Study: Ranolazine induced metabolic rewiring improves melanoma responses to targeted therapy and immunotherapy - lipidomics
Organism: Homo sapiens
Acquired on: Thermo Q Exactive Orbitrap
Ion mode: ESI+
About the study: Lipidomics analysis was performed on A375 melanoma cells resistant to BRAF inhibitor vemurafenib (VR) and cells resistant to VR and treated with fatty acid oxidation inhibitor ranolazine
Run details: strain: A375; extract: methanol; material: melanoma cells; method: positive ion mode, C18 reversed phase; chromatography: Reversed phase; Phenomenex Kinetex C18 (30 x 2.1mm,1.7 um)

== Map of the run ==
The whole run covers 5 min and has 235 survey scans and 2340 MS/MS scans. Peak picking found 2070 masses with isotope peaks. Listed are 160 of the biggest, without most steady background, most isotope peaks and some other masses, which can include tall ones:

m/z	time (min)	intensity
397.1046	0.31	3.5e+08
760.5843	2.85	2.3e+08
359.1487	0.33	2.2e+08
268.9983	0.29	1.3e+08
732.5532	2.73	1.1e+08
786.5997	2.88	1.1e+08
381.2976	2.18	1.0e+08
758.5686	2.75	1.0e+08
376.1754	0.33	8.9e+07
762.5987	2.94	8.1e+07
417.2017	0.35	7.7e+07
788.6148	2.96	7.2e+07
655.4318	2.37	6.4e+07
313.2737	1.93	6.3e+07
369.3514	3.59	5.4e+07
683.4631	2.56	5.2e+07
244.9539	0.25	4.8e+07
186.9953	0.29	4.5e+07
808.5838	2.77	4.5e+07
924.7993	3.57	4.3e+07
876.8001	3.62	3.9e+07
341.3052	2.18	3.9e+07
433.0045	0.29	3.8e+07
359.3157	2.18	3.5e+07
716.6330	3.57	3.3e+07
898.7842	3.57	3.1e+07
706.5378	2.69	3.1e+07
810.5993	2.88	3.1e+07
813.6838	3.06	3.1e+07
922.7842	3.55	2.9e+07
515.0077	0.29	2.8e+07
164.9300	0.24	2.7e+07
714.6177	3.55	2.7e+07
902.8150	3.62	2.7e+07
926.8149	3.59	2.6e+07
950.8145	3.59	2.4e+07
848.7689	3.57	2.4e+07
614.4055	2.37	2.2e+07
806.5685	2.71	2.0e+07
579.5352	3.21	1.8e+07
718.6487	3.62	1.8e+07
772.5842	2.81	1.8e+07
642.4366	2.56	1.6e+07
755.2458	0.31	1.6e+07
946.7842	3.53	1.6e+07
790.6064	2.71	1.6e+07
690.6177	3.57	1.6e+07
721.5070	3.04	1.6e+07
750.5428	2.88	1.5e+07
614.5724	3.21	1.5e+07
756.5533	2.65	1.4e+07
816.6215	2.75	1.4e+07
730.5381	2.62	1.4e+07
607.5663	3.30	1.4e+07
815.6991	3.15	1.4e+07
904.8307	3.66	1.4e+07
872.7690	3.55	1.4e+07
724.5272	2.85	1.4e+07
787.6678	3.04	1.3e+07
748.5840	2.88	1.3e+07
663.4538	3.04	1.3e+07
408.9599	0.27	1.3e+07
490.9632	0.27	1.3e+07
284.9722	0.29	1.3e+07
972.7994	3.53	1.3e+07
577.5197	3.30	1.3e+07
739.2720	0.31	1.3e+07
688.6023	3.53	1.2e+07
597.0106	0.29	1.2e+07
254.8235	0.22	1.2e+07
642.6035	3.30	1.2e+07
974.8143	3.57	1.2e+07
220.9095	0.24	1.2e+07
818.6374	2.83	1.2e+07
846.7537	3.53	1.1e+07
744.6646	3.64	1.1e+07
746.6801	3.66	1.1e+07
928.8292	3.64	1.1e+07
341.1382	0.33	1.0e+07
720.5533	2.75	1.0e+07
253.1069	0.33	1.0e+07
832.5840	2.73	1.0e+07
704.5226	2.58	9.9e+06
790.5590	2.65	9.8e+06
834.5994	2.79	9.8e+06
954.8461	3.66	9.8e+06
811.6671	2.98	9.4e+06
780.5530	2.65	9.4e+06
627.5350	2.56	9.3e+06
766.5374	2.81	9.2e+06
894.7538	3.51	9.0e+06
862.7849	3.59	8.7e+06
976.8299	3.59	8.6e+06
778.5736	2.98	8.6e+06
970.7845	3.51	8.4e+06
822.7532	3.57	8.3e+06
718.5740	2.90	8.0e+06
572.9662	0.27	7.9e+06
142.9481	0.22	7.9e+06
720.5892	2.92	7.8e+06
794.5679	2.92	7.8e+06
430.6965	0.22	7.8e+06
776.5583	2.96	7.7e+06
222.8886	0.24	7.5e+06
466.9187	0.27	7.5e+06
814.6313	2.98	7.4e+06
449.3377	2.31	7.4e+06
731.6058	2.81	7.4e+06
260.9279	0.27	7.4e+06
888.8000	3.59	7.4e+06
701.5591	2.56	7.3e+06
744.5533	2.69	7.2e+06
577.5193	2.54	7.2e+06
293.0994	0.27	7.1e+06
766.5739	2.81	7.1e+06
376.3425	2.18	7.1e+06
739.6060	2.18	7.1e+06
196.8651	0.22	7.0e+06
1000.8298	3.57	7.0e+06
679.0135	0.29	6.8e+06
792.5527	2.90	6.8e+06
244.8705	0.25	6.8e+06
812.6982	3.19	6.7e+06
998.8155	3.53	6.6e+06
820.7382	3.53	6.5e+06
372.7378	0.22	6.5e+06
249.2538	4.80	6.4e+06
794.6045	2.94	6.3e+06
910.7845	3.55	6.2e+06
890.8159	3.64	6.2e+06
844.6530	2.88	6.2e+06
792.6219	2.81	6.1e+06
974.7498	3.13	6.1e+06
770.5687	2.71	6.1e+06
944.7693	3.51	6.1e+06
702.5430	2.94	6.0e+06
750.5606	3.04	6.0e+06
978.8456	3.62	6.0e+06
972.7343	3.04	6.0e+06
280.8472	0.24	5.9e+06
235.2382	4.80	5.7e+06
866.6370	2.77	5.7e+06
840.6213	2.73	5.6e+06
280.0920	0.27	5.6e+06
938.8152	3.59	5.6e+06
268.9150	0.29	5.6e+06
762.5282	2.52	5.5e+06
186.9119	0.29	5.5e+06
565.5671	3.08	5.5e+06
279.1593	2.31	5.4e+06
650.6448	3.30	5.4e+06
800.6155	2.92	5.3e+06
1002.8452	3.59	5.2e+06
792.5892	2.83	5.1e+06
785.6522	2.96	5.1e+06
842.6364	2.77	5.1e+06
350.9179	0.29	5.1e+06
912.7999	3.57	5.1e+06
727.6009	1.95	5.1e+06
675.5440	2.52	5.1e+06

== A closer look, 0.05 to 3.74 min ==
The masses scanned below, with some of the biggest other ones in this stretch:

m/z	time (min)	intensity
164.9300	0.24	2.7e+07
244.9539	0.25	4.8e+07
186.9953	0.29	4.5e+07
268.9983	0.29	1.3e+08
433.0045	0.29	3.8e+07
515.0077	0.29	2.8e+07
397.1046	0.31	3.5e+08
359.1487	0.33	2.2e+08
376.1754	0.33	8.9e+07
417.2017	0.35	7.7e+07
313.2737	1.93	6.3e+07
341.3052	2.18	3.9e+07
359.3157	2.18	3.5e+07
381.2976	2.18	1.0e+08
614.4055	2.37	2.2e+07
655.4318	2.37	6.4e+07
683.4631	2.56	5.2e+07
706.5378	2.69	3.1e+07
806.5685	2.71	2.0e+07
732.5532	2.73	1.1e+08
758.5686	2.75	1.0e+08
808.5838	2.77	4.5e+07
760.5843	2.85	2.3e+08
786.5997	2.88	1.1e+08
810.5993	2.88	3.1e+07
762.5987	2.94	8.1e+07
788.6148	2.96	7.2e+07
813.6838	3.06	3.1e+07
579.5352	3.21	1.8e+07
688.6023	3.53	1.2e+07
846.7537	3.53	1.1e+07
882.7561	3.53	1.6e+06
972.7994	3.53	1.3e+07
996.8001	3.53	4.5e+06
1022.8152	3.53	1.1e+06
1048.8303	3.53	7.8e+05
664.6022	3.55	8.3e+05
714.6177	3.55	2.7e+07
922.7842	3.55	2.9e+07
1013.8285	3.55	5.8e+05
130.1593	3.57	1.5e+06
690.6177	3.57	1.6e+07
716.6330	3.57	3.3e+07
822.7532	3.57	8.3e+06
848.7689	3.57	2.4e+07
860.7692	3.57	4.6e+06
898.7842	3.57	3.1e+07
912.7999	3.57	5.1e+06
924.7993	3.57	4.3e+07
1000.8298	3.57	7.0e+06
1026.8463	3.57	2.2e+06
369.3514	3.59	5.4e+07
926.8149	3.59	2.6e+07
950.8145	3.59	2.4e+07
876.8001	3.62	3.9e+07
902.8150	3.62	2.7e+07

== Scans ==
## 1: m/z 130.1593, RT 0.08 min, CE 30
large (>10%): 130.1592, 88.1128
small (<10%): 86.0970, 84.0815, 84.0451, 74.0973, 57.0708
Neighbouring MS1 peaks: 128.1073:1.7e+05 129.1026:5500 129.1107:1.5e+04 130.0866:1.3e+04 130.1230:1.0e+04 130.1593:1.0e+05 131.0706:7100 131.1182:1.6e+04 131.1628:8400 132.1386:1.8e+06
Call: The ion is C8H20N+. Confidence 1.00.
Annotated peaks: 57.0708: C4H9+ (C4H11N lost); 74.0973: C4H12N+ (C4H8 lost); 86.0970: C5H12N+ (C3H8 lost); 88.1128: C5H14N+ (C3H6 lost); 130.1592: C8H20N+ (precursor)

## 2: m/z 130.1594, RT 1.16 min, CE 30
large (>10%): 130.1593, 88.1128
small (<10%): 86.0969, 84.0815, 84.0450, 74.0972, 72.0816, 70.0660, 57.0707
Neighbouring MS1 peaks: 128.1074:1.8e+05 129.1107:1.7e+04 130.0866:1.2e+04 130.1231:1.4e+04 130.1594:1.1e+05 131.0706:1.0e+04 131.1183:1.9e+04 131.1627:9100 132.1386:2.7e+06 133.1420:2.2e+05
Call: The ion is C8H20N+. Confidence 1.00.
Annotated peaks: 57.0707: C4H9+ (C4H11N lost); 72.0816: C4H10N+ (C4H10 lost); 74.0972: C4H12N+ (C4H8 lost); 86.0969: C5H12N+ (C3H8 lost); 88.1128: C5H14N+ (C3H6 lost); 130.1593: C8H20N+ (precursor)

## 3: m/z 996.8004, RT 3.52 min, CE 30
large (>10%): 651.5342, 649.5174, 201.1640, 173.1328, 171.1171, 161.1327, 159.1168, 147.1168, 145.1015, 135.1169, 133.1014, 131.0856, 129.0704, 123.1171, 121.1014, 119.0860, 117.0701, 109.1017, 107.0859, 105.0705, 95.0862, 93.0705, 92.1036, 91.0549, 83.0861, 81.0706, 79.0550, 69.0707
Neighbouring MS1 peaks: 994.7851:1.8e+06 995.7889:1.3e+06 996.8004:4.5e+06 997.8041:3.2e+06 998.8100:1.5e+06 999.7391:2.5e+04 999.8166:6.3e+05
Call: Level 3: TG 62:12 | C65H102O6 | [M+NH4]+.
Annotated peaks: 69.0707: C5H9+; 79.0550: C6H7+; 81.0706: C6H9+; 83.0861: C6H11+; 91.0549: C7H7+; 93.0705: C7H9+; 95.0862: C7H11+; 105.0705: C8H9+; 107.0859: C8H11+; 109.1017: C8H13+; 117.0701: C9H9+; 119.0860: C9H11+; 121.1014: C9H13+; 123.1171: C9H15+; 129.0704: C10H9+; 131.0856: C10H11+; 133.1014: C10H13+; 135.1169: C10H15+; 145.1015: C11H13+; 147.1168: C11H15+; 159.1168: C12H15+; 161.1327: C12H17+; 171.1171: C13H15+; 173.1328: C13H17+; 201.1640: C15H21+

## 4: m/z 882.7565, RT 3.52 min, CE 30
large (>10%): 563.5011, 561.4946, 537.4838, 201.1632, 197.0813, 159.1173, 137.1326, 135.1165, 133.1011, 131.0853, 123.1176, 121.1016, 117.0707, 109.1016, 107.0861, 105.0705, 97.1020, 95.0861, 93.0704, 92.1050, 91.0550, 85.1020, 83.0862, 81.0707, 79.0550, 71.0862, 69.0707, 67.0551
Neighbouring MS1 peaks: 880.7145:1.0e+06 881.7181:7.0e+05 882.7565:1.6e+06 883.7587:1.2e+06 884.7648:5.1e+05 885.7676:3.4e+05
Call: C56H100NO6+; most likely C56H96O6 as [M+NH4]+. No structure assigned. Confidence 0.91.
Annotated peaks: 67.0551: C5H7+; 69.0707: C5H9+; 71.0862: C5H11+; 79.0550: C6H7+; 81.0707: C6H9+; 83.0862: C6H11+; 85.1020: C6H13+; 91.0550: C7H7+; 93.0704: C7H9+; 95.0861: C7H11+; 97.1020: C7H13+; 105.0705: C8H9+; 107.0861: C8H11+; 109.1016: C8H13+; 117.0707: C9H9+; 121.1016: C9H13+; 123.1176: C9H15+; 131.0853: C10H11+; 133.1011: C10H13+; 137.1326: C10H17+; 159.1173: C12H15+; 197.0813: C10H13O4+; 561.4946: C39H63NO+•

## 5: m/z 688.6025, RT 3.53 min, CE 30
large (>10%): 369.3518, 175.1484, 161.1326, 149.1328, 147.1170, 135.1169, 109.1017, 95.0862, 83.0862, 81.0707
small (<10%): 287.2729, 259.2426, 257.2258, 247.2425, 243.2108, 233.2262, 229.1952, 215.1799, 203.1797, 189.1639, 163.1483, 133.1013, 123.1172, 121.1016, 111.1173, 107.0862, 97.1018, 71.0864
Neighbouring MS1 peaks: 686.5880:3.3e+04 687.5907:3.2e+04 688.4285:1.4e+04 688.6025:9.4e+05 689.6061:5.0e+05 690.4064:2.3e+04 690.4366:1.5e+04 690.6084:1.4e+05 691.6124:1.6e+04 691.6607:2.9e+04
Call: CE 20:5, C47H74O2, [M+NH4]+; cholesteryl ester by its class-specific fragments. The chain is known only by its carbons and double bonds.
Annotated peaks: 71.0864: C5H11+; 81.0707: C6H9+; 83.0862: C6H11+; 95.0862: C7H11+; 97.1018: C7H13+; 107.0862: C8H11+; 109.1017: C8H13+; 111.1173: C8H15+; 121.1016: C9H13+; 123.1172: C9H15+; 133.1013: C10H13+; 135.1169: C10H15+; 147.1170: C11H15+; 149.1328: C11H17+; 161.1326: C12H17+; 163.1483: C12H19+; 175.1484: C13H19+; 189.1639: C14H21+; 203.1797: C15H23+; 215.1799: C16H23+; 229.1952: C17H25+; 243.2108: C18H27+; 247.2425: C18H31+; 259.2426: C19H31+; 369.3518: C27H45+

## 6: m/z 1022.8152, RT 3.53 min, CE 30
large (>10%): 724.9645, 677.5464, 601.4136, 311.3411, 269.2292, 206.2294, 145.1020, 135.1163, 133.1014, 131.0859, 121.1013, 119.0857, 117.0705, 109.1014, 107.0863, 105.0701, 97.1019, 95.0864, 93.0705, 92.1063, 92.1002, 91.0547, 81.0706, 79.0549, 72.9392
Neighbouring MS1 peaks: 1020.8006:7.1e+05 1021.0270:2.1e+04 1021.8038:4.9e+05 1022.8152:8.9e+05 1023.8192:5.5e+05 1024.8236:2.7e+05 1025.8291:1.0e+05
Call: The ion is C65H109NNaO6+. Another ion of the same compound would help confirm this. Confidence 0.96.
Annotated peaks: 79.0549: C6H7+; 81.0706: C6H9+; 91.0547: C7H7+; 93.0705: C7H9+; 95.0864: C7H11+; 97.1019: C7H13+; 105.0701: C8H9+; 107.0863: C8H11+; 109.1014: C8H13+; 117.0705: C9H9+; 119.0857: C9H11+; 121.1013: C9H13+; 131.0859: C10H11+; 133.1014: C10H13+; 145.1020: C11H13+; 269.2292: C20H29+

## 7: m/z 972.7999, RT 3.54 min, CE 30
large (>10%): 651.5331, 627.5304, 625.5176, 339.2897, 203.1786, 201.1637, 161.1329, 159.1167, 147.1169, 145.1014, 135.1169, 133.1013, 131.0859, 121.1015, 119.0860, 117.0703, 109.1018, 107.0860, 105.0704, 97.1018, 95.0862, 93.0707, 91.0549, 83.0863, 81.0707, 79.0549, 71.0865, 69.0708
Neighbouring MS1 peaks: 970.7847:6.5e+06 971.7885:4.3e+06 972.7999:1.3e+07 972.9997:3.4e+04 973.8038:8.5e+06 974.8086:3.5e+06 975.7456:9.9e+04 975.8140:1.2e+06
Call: triacylglycerol; TG 60:10; C63H102O6; [M+NH4]+.
Annotated peaks: 69.0708: C5H9+; 71.0865: C5H11+; 79.0549: C6H7+; 81.0707: C6H9+; 83.0863: C6H11+; 91.0549: C7H7+; 93.0707: C7H9+; 95.0862: C7H11+; 97.1018: C7H13+; 105.0704: C8H9+; 107.0860: C8H11+; 109.1018: C8H13+; 117.0703: C9H9+; 119.0860: C9H11+; 121.1015: C9H13+; 131.0859: C10H11+; 133.1013: C10H13+; 135.1169: C10H15+; 145.1014: C11H13+; 147.1169: C11H15+; 159.1167: C12H15+; 161.1329: C12H17+; 339.2897: C21H39O3+

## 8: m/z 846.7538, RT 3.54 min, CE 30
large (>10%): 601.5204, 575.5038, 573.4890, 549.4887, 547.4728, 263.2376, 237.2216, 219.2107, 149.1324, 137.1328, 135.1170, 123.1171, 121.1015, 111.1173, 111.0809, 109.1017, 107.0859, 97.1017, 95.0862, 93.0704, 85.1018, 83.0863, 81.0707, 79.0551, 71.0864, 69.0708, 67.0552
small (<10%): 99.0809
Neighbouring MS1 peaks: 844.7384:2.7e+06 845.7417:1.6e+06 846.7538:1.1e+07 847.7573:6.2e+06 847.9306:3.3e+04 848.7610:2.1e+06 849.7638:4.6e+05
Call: Lipid: TG 50:3 (C53H96O6, [M+NH4]+).
Annotated peaks: 67.0552: C5H7+; 69.0708: C5H9+; 71.0864: C5H11+; 79.0551: C6H7+; 81.0707: C6H9+; 83.0863: C6H11+; 85.1018: C6H13+; 93.0704: C7H9+; 95.0862: C7H11+; 97.1017: C7H13+; 99.0809: C6H11O+; 107.0859: C8H11+; 109.1017: C8H13+; 111.0809: C7H11O+; 111.1173: C8H15+; 121.1015: C9H13+; 123.1171: C9H15+; 135.1170: C10H15+; 137.1328: C10H17+; 149.1324: C11H17+; 237.2216: C16H29O+; 263.2376: C18H31O+; 547.4728: C35H63O4+; 549.4887: C35H65O4+; 573.4890: C37H65O4+; 575.5038: C37H67O4+; 601.5204: C39H69O4+

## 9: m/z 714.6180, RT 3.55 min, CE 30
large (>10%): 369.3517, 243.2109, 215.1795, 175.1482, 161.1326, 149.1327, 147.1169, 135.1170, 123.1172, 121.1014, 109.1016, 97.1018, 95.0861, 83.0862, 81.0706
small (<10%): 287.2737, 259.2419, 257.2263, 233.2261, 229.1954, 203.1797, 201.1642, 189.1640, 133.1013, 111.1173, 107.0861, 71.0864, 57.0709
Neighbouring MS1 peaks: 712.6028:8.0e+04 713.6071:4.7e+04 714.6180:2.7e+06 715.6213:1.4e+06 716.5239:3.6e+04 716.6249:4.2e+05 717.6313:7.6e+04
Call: Lipid: CE 22:6 (C49H76O2, [M+NH4]+).
Annotated peaks: 57.0709: C4H9+; 71.0864: C5H11+; 81.0706: C6H9+; 83.0862: C6H11+; 95.0861: C7H11+; 97.1018: C7H13+; 107.0861: C8H11+; 109.1016: C8H13+; 111.1173: C8H15+; 121.1014: C9H13+; 123.1172: C9H15+; 133.1013: C10H13+; 135.1170: C10H15+; 147.1169: C11H15+; 149.1327: C11H17+; 161.1326: C12H17+; 175.1482: C13H19+; 189.1640: C14H21+; 201.1642: C15H21+; 203.1797: C15H23+; 215.1795: C16H23+; 229.1954: C17H25+; 243.2109: C18H27+; 287.2737: C21H35+; 369.3517: C27H45+

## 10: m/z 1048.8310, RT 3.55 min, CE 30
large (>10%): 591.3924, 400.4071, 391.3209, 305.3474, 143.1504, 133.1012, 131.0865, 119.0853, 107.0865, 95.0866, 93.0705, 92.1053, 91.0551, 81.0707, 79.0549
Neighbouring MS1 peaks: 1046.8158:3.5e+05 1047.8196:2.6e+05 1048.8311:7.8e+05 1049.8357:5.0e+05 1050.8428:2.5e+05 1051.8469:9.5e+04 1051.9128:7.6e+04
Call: Tentative composition C67H111NNaO6+. Another ion of the same compound would help confirm this. Confidence 0.77.
Annotated peaks: 79.0549: C6H7+; 81.0707: C6H9+; 91.0551: C7H7+; 93.0705: C7H9+; 95.0866: C7H11+; 107.0865: C8H11+; 119.0853: C9H11+; 131.0865: C10H11+; 133.1012: C10H13+

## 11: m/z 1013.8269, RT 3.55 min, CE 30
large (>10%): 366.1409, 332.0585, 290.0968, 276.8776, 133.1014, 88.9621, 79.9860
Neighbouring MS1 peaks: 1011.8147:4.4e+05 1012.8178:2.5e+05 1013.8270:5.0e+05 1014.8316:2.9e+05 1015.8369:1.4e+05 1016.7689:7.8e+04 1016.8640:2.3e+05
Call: The ion is C65H109N2O6+. Another ion of the same compound would help confirm this. Confidence 0.98.
Annotated peaks: 133.1014: C10H13+; 290.0968: C22H12N+; 332.0585: C19H10NO5+; 366.1409: C29H18+•

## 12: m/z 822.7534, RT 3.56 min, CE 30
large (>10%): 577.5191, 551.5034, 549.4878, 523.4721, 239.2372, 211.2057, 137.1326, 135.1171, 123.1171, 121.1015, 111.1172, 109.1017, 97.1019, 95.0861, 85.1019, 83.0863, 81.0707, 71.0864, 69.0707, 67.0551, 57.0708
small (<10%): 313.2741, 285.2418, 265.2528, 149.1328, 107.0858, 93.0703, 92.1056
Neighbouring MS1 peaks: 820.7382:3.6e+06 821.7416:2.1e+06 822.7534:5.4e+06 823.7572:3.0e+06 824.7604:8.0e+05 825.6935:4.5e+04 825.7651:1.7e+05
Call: triacylglycerol; TG 48:1; C51H96O6; [M+NH4]+. Only the total of carbons and double bonds is known.
Annotated peaks: 57.0708: C4H9+; 67.0551: C5H7+; 69.0707: C5H9+; 71.0864: C5H11+; 81.0707: C6H9+; 83.0863: C6H11+; 85.1019: C6H13+; 93.0703: C7H9+; 95.0861: C7H11+; 97.1019: C7H13+; 107.0858: C8H11+; 109.1017: C8H13+; 111.1172: C8H15+; 121.1015: C9H13+; 123.1171: C9H15+; 135.1171: C10H15+; 137.1326: C10H17+; 149.1328: C11H17+; 211.2057: C14H27O+; 239.2372: C16H31O+; 265.2528: C18H33O+; 313.2741: C19H37O3+

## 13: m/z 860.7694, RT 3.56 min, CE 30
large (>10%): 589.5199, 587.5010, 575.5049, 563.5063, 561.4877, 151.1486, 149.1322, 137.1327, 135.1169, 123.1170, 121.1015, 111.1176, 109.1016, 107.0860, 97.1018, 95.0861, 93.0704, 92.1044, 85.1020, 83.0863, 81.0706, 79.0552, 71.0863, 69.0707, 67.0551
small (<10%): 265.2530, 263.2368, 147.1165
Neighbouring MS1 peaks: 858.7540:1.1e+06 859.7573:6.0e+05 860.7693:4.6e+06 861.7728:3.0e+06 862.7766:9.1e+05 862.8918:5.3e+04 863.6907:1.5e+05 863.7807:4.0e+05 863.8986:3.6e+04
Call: Lipid: TG 51:3 (C54H98O6, [M+NH4]+).
Annotated peaks: 67.0551: C5H7+; 69.0707: C5H9+; 71.0863: C5H11+; 79.0552: C6H7+; 81.0706: C6H9+; 83.0863: C6H11+; 85.1020: C6H13+; 93.0704: C7H9+; 95.0861: C7H11+; 97.1018: C7H13+; 107.0860: C8H11+; 109.1016: C8H13+; 111.1176: C8H15+; 121.1015: C9H13+; 123.1170: C9H15+; 135.1169: C10H15+; 137.1327: C10H17+; 151.1486: C11H19+; 265.2530: C18H33O+; 563.5063: C36H67O4+; 575.5049: C37H67O4+; 589.5199: C38H69O4+

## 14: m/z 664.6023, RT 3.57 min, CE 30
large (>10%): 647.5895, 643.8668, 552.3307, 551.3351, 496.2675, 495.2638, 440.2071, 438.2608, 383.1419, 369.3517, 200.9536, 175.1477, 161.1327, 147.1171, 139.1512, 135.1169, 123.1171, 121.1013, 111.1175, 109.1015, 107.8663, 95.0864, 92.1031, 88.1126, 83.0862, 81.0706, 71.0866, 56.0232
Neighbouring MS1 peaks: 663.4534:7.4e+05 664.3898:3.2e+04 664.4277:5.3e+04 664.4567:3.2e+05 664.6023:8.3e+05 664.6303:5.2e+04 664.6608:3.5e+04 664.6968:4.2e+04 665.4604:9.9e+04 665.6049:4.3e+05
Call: The ion is C45H78NO2+. Confidence 1.00.
Annotated peaks: 71.0866: C5H11+; 81.0706: C6H9+; 83.0862: C6H11+; 95.0864: C7H11+; 109.1015: C8H13+; 111.1175: C8H15+; 121.1013: C9H13+; 123.1171: C9H15+; 135.1169: C10H15+; 147.1171: C11H15+; 161.1327: C12H17+; 369.3517: C27H45+

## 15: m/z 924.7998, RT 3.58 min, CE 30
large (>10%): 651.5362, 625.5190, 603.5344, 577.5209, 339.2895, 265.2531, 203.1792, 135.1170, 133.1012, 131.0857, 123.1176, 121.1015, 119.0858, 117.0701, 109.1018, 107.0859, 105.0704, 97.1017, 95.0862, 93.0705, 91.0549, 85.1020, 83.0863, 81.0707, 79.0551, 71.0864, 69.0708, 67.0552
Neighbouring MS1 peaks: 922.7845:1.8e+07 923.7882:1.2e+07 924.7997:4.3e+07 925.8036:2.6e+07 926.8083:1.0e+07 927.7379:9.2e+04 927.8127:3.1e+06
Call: Level 3: TG 56:6 | C59H102O6 | [M+NH4]+. Only the total of carbons and double bonds is known.
Annotated peaks: 67.0552: C5H7+; 69.0708: C5H9+; 71.0864: C5H11+; 79.0551: C6H7+; 81.0707: C6H9+; 83.0863: C6H11+; 85.1020: C6H13+; 91.0549: C7H7+; 93.0705: C7H9+; 95.0862: C7H11+; 97.1017: C7H13+; 105.0704: C8H9+; 107.0859: C8H11+; 109.1018: C8H13+; 117.0701: C9H9+; 119.0858: C9H11+; 121.1015: C9H13+; 123.1176: C9H15+; 131.0857: C10H11+; 133.1012: C10H13+; 135.1170: C10H15+; 265.2531: C18H33O+; 577.5209: C37H69O4+; 651.5362: C43H71O4+

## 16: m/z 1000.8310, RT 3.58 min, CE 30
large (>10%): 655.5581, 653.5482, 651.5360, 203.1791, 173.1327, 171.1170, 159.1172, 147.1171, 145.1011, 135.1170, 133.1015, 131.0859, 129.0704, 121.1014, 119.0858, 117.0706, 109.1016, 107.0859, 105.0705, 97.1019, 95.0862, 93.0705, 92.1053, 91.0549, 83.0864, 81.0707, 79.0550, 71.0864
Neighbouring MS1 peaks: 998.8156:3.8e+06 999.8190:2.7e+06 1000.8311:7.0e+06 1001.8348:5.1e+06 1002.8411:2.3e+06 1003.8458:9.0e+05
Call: The ion is C65H110NO6+. Confidence 0.98.
Annotated peaks: 71.0864: C5H11+; 79.0550: C6H7+; 81.0707: C6H9+; 83.0864: C6H11+; 91.0549: C7H7+; 93.0705: C7H9+; 95.0862: C7H11+; 97.1019: C7H13+; 105.0705: C8H9+; 107.0859: C8H11+; 109.1016: C8H13+; 117.0706: C9H9+; 119.0858: C9H11+; 121.1014: C9H13+; 129.0704: C10H9+; 131.0859: C10H11+; 133.1015: C10H13+; 135.1170: C10H15+; 145.1011: C11H13+; 147.1171: C11H15+; 159.1172: C12H15+; 171.1170: C13H15+; 173.1327: C13H17+; 651.5360: C43H71O4+; 655.5581: C42H73NO4+•

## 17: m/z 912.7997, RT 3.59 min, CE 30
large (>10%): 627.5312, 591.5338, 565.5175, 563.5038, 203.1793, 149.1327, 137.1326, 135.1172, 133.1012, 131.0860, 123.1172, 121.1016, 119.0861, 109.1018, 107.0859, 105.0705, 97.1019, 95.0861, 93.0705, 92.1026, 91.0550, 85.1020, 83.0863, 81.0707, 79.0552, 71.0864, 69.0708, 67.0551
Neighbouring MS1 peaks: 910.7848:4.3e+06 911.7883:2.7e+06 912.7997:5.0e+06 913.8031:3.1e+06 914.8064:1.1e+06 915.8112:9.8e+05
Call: The ion is C56H107NNaO6+. Another ion of the same compound would help confirm this. Confidence 0.96.
Annotated peaks: 67.0551: C5H7+; 69.0708: C5H9+; 71.0864: C5H11+; 79.0552: C6H7+; 81.0707: C6H9+; 83.0863: C6H11+; 85.1020: C6H13+; 91.0550: C7H7+; 93.0705: C7H9+; 95.0861: C7H11+; 97.1019: C7H13+; 105.0705: C8H9+; 107.0859: C8H11+; 109.1018: C8H13+; 119.0861: C9H11+; 121.1016: C9H13+; 123.1172: C9H15+; 131.0860: C10H11+; 133.1012: C10H13+; 135.1172: C10H15+; 137.1326: C10H17+; 149.1327: C11H17+; 565.5175: C34H70NaO4+; 591.5338: C36H72NaO4+

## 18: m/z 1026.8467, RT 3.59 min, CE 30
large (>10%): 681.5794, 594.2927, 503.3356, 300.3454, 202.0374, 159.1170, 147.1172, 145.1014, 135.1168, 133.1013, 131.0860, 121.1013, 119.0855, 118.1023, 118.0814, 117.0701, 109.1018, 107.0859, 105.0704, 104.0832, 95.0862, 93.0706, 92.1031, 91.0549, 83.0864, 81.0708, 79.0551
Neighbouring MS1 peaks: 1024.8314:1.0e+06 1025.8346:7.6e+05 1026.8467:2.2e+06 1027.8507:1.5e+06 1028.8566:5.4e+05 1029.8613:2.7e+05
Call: Tentative composition C65H113NNaO6+. Another ion of the same compound would help confirm this. Confidence 0.87.
Annotated peaks: 79.0551: C6H7+; 81.0708: C6H9+; 83.0864: C6H11+; 91.0549: C7H7+; 93.0706: C7H9+; 95.0862: C7H11+; 105.0704: C8H9+; 107.0859: C8H11+; 109.1018: C8H13+; 117.0701: C9H9+; 119.0855: C9H11+; 121.1013: C9H13+; 131.0860: C10H11+; 133.1013: C10H13+; 135.1168: C10H15+; 145.1014: C11H13+; 147.1172: C11H15+; 159.1170: C12H15+

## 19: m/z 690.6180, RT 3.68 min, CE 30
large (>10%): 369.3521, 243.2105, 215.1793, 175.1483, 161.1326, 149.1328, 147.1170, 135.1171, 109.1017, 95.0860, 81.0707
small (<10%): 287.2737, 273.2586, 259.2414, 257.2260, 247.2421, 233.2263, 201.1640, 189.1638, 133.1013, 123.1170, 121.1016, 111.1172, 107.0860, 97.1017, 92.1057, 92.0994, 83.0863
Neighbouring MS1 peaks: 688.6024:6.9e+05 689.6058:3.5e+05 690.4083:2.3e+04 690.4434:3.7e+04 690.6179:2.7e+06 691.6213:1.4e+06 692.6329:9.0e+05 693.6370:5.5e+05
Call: Lipid: CE 20:4 (C47H76O2, [M+NH4]+).
Annotated peaks: 81.0707: C6H9+; 83.0863: C6H11+; 95.0860: C7H11+; 97.1017: C7H13+; 107.0860: C8H11+; 109.1017: C8H13+; 111.1172: C8H15+; 121.1016: C9H13+; 123.1170: C9H15+; 133.1013: C10H13+; 135.1171: C10H15+; 147.1170: C11H15+; 149.1328: C11H17+; 161.1326: C12H17+; 175.1483: C13H19+; 201.1640: C15H21+; 273.2586: C20H33+; 287.2737: C21H35+; 369.3521: C27H45+

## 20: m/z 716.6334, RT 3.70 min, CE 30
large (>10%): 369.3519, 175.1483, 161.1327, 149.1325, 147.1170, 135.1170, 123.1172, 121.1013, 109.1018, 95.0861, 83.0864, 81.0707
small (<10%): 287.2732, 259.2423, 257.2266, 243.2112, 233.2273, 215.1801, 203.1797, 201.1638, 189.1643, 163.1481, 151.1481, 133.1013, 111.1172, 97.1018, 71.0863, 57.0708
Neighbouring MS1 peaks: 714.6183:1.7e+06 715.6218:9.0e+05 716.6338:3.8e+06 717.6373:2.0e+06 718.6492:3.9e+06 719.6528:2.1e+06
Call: Fragments are those of a cholesteryl ester. Mass fits CE 22:5, C49H78O2, as [M+NH4]+.
Annotated peaks: 57.0708: C4H9+; 71.0863: C5H11+; 81.0707: C6H9+; 83.0864: C6H11+; 95.0861: C7H11+; 97.1018: C7H13+; 109.1018: C8H13+; 111.1172: C8H15+; 121.1013: C9H13+; 123.1172: C9H15+; 133.1013: C10H13+; 135.1170: C10H15+; 147.1170: C11H15+; 149.1325: C11H17+; 151.1481: C11H19+; 161.1327: C12H17+; 163.1481: C12H19+; 175.1483: C13H19+; 189.1643: C14H21+; 201.1638: C15H21+; 203.1797: C15H23+; 215.1801: C16H23+; 233.2273: C17H29+; 243.2112: C18H27+; 257.2266: C19H29+; 259.2423: C19H31+; 369.3519: C27H45+

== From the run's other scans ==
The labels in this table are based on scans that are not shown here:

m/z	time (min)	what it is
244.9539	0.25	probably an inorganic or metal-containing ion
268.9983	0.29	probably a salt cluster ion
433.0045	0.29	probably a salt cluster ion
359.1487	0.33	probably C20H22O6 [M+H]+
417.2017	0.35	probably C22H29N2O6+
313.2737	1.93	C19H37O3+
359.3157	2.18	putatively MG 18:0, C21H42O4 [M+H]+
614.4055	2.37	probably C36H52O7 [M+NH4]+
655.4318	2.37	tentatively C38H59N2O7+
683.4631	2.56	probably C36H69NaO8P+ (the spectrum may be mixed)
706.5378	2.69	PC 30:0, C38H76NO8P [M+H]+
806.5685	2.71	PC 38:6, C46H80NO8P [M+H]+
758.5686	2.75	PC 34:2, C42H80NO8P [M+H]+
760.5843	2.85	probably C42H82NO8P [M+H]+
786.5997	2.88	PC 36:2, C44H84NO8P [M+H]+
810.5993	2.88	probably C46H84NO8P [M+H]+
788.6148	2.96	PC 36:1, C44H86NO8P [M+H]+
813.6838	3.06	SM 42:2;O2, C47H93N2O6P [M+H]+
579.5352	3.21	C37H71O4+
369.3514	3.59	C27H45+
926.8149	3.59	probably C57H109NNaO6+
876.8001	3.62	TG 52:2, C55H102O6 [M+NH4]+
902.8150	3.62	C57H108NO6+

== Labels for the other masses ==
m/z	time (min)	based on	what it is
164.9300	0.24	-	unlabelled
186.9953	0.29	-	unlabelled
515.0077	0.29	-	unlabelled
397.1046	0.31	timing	probably [M+K]+ of the molecule that gives 359.1487 (C20H22O6)
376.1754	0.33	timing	probably [M+NH4]+ of the molecule that gives 359.1487 (C20H22O6)
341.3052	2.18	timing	probably [M+H-H2O]+ of the molecule that gives 359.3157 (putatively MG 18:0)
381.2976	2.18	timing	probably [M+Na]+ of the molecule that gives 359.3157 (putatively MG 18:0)
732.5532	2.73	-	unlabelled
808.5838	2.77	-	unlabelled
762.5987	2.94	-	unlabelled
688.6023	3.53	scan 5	CE 20:5, C47H74O2 [M+NH4]+
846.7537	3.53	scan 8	TG 50:3, C53H96O6 [M+NH4]+
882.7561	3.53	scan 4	probably C56H96O6 [M+NH4]+
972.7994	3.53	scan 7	TG 60:10, C63H102O6 [M+NH4]+
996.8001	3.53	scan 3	TG 62:12, C65H102O6 [M+NH4]+
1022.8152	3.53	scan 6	probably C65H109NNaO6+
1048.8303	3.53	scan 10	tentatively C67H111NNaO6+
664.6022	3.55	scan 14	C45H78NO2+
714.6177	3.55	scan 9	CE 22:6, C49H76O2 [M+NH4]+
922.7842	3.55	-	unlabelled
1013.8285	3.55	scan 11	probably C65H109N2O6+
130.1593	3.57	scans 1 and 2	C8H20N+
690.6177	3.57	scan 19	CE 20:4, C47H76O2 [M+NH4]+
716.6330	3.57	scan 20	CE 22:5, C49H78O2 [M+NH4]+
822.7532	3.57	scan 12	TG 48:1, C51H96O6 [M+NH4]+
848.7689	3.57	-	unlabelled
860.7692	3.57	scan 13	TG 51:3, C54H98O6 [M+NH4]+
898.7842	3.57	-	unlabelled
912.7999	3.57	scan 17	probably C56H107NNaO6+
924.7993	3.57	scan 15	TG 56:6, C59H102O6 [M+NH4]+
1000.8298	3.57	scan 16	C65H110NO6+
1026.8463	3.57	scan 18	tentatively C65H113NNaO6+
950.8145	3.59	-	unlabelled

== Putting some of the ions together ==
- At 0.33 min, 3 masses probably come from one molecule, C20H22O6: 359.1487 [M+H]+, 376.1754 [M+NH4]+ and 397.1046 [M+K]+.
- At 2.18 min, 3 masses probably come from one molecule, putatively MG 18:0 (C21H42O4): 359.3157 [M+H]+, 381.2976 [M+Na]+ and 341.3052 [M+H-H2O]+.